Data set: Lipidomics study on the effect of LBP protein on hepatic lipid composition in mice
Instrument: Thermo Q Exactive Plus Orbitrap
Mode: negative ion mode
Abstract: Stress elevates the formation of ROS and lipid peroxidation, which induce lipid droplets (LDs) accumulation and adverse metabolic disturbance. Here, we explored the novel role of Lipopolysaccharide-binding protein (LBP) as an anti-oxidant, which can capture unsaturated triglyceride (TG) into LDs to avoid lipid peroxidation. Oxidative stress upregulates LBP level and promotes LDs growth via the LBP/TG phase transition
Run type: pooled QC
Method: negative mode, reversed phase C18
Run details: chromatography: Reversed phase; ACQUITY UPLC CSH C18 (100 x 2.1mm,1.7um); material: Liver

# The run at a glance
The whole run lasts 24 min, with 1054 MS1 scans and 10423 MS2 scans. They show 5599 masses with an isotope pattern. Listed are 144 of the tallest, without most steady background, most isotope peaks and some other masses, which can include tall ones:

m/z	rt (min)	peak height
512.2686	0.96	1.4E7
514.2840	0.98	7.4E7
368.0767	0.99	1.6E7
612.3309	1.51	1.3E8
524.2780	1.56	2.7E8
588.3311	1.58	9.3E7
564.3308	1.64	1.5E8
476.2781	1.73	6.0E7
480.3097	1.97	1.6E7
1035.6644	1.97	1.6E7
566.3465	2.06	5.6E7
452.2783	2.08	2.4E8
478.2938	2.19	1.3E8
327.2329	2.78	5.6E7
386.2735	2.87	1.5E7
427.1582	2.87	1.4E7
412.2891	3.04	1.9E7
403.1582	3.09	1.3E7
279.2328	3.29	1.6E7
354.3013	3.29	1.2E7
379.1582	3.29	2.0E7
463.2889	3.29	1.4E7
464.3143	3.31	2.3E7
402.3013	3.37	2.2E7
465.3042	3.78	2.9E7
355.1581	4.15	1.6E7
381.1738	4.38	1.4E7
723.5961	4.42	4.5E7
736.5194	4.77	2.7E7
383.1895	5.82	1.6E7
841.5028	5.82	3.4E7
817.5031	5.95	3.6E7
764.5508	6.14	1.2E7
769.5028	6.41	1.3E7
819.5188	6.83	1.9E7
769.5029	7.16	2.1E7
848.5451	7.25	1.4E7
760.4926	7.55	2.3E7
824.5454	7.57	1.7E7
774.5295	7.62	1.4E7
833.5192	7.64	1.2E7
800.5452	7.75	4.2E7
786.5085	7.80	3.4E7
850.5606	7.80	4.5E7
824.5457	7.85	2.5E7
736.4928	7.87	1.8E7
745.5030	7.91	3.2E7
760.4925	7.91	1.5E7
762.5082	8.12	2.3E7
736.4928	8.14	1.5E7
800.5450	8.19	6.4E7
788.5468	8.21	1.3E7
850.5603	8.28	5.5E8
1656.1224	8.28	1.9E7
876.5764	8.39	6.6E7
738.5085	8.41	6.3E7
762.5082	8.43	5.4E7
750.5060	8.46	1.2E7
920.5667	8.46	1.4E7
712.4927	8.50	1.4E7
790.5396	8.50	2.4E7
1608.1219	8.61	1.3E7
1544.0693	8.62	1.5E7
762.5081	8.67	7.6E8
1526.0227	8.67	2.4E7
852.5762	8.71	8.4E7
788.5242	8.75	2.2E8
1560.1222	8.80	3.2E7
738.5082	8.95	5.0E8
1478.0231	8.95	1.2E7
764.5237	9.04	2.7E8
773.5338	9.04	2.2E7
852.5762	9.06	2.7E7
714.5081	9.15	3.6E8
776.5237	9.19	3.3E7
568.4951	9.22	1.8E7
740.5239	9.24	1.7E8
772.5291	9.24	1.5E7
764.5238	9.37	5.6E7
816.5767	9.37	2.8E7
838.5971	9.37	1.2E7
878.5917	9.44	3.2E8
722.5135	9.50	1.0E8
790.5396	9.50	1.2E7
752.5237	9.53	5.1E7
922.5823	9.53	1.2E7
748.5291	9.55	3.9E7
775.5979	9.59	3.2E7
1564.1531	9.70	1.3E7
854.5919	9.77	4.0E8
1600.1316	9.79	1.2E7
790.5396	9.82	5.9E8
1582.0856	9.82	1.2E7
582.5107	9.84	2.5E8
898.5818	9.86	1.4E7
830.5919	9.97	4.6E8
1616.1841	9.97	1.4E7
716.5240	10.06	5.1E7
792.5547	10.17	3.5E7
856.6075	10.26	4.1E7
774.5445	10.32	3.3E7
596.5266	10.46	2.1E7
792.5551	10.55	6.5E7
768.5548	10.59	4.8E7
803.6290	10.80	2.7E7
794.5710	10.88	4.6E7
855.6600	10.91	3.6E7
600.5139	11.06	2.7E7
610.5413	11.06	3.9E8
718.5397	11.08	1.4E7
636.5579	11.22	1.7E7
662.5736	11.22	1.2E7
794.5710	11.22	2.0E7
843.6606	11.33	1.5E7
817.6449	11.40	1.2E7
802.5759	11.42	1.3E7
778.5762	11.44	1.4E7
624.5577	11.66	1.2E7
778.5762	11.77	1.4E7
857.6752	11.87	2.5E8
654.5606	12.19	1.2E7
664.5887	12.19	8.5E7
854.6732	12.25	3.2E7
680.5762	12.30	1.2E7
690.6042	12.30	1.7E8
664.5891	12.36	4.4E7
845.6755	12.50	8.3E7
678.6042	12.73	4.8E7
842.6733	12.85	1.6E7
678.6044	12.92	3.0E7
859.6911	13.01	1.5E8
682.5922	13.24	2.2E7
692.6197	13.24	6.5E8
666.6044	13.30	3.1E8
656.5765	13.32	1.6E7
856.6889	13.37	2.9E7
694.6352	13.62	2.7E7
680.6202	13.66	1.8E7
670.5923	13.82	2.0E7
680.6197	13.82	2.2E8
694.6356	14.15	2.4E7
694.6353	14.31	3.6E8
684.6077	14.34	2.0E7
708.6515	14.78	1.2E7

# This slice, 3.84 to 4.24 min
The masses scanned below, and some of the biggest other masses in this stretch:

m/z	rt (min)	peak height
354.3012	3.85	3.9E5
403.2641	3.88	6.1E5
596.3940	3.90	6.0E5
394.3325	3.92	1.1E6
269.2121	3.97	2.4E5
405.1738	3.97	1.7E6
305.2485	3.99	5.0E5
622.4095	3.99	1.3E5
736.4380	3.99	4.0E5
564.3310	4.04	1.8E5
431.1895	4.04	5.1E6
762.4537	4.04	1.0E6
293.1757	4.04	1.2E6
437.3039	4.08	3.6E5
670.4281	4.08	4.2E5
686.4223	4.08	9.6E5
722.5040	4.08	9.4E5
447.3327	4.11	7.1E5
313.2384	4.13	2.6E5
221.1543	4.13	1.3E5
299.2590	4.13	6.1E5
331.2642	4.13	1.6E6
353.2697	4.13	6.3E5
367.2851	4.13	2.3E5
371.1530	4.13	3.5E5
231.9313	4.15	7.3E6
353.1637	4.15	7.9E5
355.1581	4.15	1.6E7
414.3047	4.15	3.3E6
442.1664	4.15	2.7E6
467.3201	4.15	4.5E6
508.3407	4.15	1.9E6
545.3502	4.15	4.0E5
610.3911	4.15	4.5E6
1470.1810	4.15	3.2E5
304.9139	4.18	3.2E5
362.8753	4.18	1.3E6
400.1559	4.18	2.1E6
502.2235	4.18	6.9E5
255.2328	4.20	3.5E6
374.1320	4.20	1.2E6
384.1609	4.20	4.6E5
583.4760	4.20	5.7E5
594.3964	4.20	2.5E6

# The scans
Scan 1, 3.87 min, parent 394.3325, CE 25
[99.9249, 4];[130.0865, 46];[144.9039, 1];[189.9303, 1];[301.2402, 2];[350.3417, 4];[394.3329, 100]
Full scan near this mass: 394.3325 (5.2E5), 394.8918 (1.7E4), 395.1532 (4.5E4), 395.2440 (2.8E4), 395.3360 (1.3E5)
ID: C24H44NO3-; most likely C24H45NO3 as [M-H]-. No structure assigned. Class: Carboxylic acids and derivatives.
Annotated peaks: m/z 130.0865 C6H12NO2-; m/z 350.3417 C23H44NO- (loss of CO2); m/z 394.3329 C24H44NO3- (precursor)

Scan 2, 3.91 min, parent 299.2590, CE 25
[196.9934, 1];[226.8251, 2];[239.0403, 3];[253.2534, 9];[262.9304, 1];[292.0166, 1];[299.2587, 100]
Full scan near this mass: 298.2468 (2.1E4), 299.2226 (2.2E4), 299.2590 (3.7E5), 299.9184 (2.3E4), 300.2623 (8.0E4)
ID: Ion formula C18H35O3-; adduct and structure open. Class: Fatty Acyls.
Annotated peaks: m/z 253.2534 C17H33O- (loss of CH2O2); m/z 299.2587 C18H35O3- (precursor)

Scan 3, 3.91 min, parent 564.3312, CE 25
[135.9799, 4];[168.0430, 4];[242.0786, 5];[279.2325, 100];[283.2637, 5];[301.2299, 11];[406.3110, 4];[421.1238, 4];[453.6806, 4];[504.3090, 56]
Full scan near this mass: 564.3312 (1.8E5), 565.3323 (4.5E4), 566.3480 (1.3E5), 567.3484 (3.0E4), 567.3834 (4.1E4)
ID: Lipid: LPC 18:2 (C26H50NO7P, [M+HCOO]-). The chain is known only by its carbons and double bonds.
Annotated peaks: m/z 135.9799 C2H3NO4P-; m/z 168.0430 C4H11NO4P-; m/z 279.2325 C18H31O2-; m/z 283.2637 C18H35O2-; m/z 504.3090 C25H47NO7P- (loss of C2H4O2)

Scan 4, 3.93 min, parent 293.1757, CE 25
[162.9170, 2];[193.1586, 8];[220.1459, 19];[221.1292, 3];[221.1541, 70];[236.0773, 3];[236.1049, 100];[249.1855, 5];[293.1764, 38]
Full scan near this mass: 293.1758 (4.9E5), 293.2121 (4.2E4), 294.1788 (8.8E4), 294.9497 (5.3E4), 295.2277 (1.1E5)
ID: Ion formula C17H25O4-; adduct and structure open.
Annotated peaks: m/z 193.1586 C13H21O- (loss of C4H4O3); m/z 220.1459 C14H20O2-•; m/z 221.1541 C14H21O2- (loss of C3H4O2); m/z 236.1049 C13H16O4-•; m/z 249.1855 C16H25O2- (loss of CO2); m/z 293.1764 C17H25O4- (precursor)

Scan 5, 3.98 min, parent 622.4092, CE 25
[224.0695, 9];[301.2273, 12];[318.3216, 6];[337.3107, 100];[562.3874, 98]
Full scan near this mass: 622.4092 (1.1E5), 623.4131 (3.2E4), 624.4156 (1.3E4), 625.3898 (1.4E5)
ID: lysophosphatidylcholine; LPC 22:1; C30H60NO7P; [M+HCOO]-.
Annotated peaks: m/z 224.0695 C7H15NO5P-; m/z 337.3107 C22H41O2-; m/z 562.3874 C29H57NO7P- (loss of C2H4O2)

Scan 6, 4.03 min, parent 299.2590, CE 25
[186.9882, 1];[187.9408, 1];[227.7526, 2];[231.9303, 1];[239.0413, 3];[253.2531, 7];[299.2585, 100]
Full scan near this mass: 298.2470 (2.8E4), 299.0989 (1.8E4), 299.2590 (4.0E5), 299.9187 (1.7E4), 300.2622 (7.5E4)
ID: Ion formula C18H35O3-; adduct and structure open. Class: Fatty Acyls.
Annotated peaks: m/z 253.2531 C17H33O- (loss of CH2O2); m/z 299.2585 C18H35O3- (precursor)

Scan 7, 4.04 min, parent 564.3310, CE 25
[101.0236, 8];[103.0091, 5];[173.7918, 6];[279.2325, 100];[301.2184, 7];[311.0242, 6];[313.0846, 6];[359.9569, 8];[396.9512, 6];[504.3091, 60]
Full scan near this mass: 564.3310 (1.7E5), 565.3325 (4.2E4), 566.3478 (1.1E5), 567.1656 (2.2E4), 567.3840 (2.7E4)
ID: Fragments are those of a lysophosphatidylcholine. Mass fits LPC 18:2, C26H50NO7P, as [M+HCOO]-.
Annotated peaks: m/z 101.0236 C4H5O3-; m/z 279.2325 C18H31O2-; m/z 504.3091 C25H47NO7P- (loss of C2H4O2)

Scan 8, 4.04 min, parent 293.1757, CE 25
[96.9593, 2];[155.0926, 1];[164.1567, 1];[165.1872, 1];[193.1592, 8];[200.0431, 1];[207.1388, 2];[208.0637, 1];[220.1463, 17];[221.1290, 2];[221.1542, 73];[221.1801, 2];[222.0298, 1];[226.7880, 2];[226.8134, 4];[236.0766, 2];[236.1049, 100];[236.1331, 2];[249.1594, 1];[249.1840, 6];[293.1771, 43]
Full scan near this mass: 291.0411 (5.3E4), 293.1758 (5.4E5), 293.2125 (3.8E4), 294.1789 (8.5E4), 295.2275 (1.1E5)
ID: C17H25O4-; most likely C17H26O4 as [M-H]-. No structure assigned.
Candidates for C17H26O4 [M-H]-, with the chance of each: CC(C)(C)C1=CC(O)(CCC(=O)O)C=C(C(C)(C)C)C1=O 0.36; CCOC(=O)C1=CC(O)(C(C)(C)C)C(=O)C(C(C)(C)C)=C1 0.04; (3,5-ditert-butyl-4-hydroxyphenyl) 3-hydroxypropanoate, CC(C)(C)c1cc(OC(=O)CCO)cc(C(C)(C)C)c1O 0.04; other 0.56
Annotated peaks: m/z 193.1592 C13H21O- (loss of C4H4O3); m/z 220.1463 C14H20O2-•; m/z 221.1542 C14H21O2- (loss of C3H4O2); m/z 236.1049 C13H16O4-•; m/z 293.1771 C17H25O4- (precursor)

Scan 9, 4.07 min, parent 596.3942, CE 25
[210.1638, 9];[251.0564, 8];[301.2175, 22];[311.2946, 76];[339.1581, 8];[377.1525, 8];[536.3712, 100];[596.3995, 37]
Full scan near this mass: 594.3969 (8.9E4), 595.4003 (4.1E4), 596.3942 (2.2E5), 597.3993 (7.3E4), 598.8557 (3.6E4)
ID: Lipid: LPC 20:0 (C28H58NO7P, [M+HCOO]-). The spectrum gives chain length, not branching or attachment site.
Annotated peaks: m/z 251.0564 C12H11O6-; m/z 301.2175 C20H29O2-; m/z 311.2946 C20H39O2-; m/z 339.1581 C14H28O7P-; m/z 536.3712 C27H55NO7P- (loss of C2H4O2); m/z 596.3995 C29H59NO9P- (precursor)

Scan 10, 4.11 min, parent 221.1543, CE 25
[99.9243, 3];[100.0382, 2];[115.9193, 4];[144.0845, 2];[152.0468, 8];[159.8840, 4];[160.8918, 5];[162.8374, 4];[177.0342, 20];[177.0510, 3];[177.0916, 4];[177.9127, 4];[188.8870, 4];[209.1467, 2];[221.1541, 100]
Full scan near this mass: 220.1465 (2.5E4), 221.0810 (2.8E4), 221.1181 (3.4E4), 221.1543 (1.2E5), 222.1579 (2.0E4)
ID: Ion formula C14H21O2-; adduct and structure open. May be an in-source fragment.

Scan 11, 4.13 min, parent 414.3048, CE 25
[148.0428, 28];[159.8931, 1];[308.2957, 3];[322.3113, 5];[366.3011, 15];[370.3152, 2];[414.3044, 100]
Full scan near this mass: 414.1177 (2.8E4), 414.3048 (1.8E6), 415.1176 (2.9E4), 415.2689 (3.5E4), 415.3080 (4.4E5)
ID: N-Stearoyl Methionine, CCCCCCCCCCCCCCCCCC(=O)NC(CCSC)C(=O)O or a close isomer (C23H45NO3S, [M-H]-). Class: Carboxylic acids and derivatives.
Annotated peaks: m/z 148.0428 C5H10NO2S-; m/z 308.2957 C20H38NO- (loss of C3H6O2S); m/z 322.3113 C21H40NO- (loss of C2H4O2S); m/z 366.3011 C22H40NO3- (loss of CH4S); m/z 370.3152 C22H44NOS- (loss of CO2); m/z 414.3044 C23H44NO3S- (precursor)

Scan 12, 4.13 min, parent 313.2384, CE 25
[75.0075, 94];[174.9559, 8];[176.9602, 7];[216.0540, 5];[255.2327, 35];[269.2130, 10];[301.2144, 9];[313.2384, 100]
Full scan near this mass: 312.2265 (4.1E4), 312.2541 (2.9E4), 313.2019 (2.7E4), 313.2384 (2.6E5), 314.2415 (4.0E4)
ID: C18H33O4-; most likely C18H34O4 as [M-H]-. No structure assigned.

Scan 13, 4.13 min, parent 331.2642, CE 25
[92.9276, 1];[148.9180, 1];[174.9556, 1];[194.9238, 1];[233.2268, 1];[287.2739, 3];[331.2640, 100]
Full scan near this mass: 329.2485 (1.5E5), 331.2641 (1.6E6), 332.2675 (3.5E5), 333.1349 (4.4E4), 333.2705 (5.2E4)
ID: C22H35O2-; most likely C22H36O2 as [M-H]-. No structure assigned. Class: Fatty Acyls.
Annotated peaks: m/z 233.2268 C17H29- (loss of C5H6O2); m/z 287.2739 C21H35- (loss of CO2); m/z 331.2640 C22H35O2- (precursor)

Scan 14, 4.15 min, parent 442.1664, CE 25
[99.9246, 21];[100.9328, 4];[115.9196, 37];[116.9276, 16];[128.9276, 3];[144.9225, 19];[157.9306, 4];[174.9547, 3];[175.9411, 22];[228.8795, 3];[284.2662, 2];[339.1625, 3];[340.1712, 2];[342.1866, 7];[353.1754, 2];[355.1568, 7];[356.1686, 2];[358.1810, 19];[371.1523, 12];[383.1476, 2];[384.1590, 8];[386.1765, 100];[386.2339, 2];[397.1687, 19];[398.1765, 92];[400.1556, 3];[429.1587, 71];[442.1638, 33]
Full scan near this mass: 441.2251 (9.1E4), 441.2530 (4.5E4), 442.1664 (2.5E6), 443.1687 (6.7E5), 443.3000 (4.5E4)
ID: Reads as iron adduct ion (FeC17H37NO6Cl-).

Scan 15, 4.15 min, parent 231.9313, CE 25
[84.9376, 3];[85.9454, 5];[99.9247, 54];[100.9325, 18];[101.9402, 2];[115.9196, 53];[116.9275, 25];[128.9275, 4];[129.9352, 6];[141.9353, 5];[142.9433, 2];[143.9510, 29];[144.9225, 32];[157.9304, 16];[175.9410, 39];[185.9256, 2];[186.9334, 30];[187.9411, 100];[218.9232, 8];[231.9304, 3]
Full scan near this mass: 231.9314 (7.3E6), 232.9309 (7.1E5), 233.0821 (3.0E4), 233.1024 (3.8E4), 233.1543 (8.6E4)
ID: Reads as inorganic or metal-containing ion.

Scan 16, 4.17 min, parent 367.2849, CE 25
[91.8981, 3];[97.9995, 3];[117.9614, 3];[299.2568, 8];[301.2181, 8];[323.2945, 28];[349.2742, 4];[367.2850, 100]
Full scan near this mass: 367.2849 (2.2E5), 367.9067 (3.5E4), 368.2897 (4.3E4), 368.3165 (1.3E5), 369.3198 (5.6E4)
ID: Tentatively the lipid FA 22:2;O2 (C22H40O4, [M-H]-).
Annotated peaks: m/z 323.2945 C21H39O2- (loss of CO2); m/z 349.2742 C22H37O3- (loss of H2O); m/z 367.2850 C22H39O4- (precursor)

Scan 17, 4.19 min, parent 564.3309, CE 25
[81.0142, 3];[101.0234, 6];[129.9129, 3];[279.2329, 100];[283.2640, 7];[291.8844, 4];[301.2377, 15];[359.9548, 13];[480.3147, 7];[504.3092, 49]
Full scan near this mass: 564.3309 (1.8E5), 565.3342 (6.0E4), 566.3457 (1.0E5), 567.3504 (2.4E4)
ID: LPC 18:2, C26H50NO7P, [M+HCOO]-; lysophosphatidylcholine by its class-specific fragments. Double-bond position and branching are not determined.
Annotated peaks: m/z 101.0234 C4H5O3-; m/z 279.2329 C18H31O2-; m/z 283.2640 C18H35O2-; m/z 301.2377 C17H33O4-; m/z 504.3092 C25H47NO7P- (loss of C2H4O2)

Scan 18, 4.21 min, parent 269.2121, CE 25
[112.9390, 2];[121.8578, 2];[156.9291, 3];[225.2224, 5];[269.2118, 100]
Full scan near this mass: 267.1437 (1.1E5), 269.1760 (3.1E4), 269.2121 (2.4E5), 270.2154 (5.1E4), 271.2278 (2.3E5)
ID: Ion formula probably C16H29O3-.

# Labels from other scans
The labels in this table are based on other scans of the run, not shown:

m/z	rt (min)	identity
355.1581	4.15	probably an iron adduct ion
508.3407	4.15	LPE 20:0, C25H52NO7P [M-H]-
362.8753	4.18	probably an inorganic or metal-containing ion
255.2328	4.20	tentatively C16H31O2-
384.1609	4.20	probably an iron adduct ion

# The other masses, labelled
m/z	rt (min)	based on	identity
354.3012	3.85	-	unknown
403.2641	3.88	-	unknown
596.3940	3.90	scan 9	LPC 20:0, C28H58NO7P [M+HCOO]-
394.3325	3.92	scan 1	probably C24H45NO3 [M-H]-
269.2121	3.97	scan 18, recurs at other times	tentatively C16H29O3- (perhaps background, or a peak's tail)
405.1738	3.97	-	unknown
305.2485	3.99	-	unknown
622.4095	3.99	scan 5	LPC 22:1, C30H60NO7P [M+HCOO]-
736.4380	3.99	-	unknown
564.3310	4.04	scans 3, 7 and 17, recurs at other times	LPC 18:2, C26H50NO7P [M+HCOO]- (perhaps background, or a peak's tail)
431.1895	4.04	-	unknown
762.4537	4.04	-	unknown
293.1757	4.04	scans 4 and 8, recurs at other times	probably C17H26O4 [M-H]- (perhaps background, or a peak's tail)
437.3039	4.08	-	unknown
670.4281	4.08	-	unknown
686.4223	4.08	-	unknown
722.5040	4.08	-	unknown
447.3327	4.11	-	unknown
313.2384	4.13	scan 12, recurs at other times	probably C18H34O4 [M-H]- (perhaps background, or a peak's tail)
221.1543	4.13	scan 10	probably C14H21O2-
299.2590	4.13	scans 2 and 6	C18H35O3-
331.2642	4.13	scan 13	probably C22H36O2 [M-H]-
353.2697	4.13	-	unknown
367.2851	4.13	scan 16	tentatively FA 22:2;O2, C22H40O4 [M-H]-
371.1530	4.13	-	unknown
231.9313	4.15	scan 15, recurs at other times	probably an inorganic or metal-containing ion (perhaps background, or a peak's tail)
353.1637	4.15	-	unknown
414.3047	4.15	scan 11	N-Stearoyl Methionine or an isomer, C23H45NO3S [M-H]-
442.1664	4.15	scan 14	probably an iron adduct ion
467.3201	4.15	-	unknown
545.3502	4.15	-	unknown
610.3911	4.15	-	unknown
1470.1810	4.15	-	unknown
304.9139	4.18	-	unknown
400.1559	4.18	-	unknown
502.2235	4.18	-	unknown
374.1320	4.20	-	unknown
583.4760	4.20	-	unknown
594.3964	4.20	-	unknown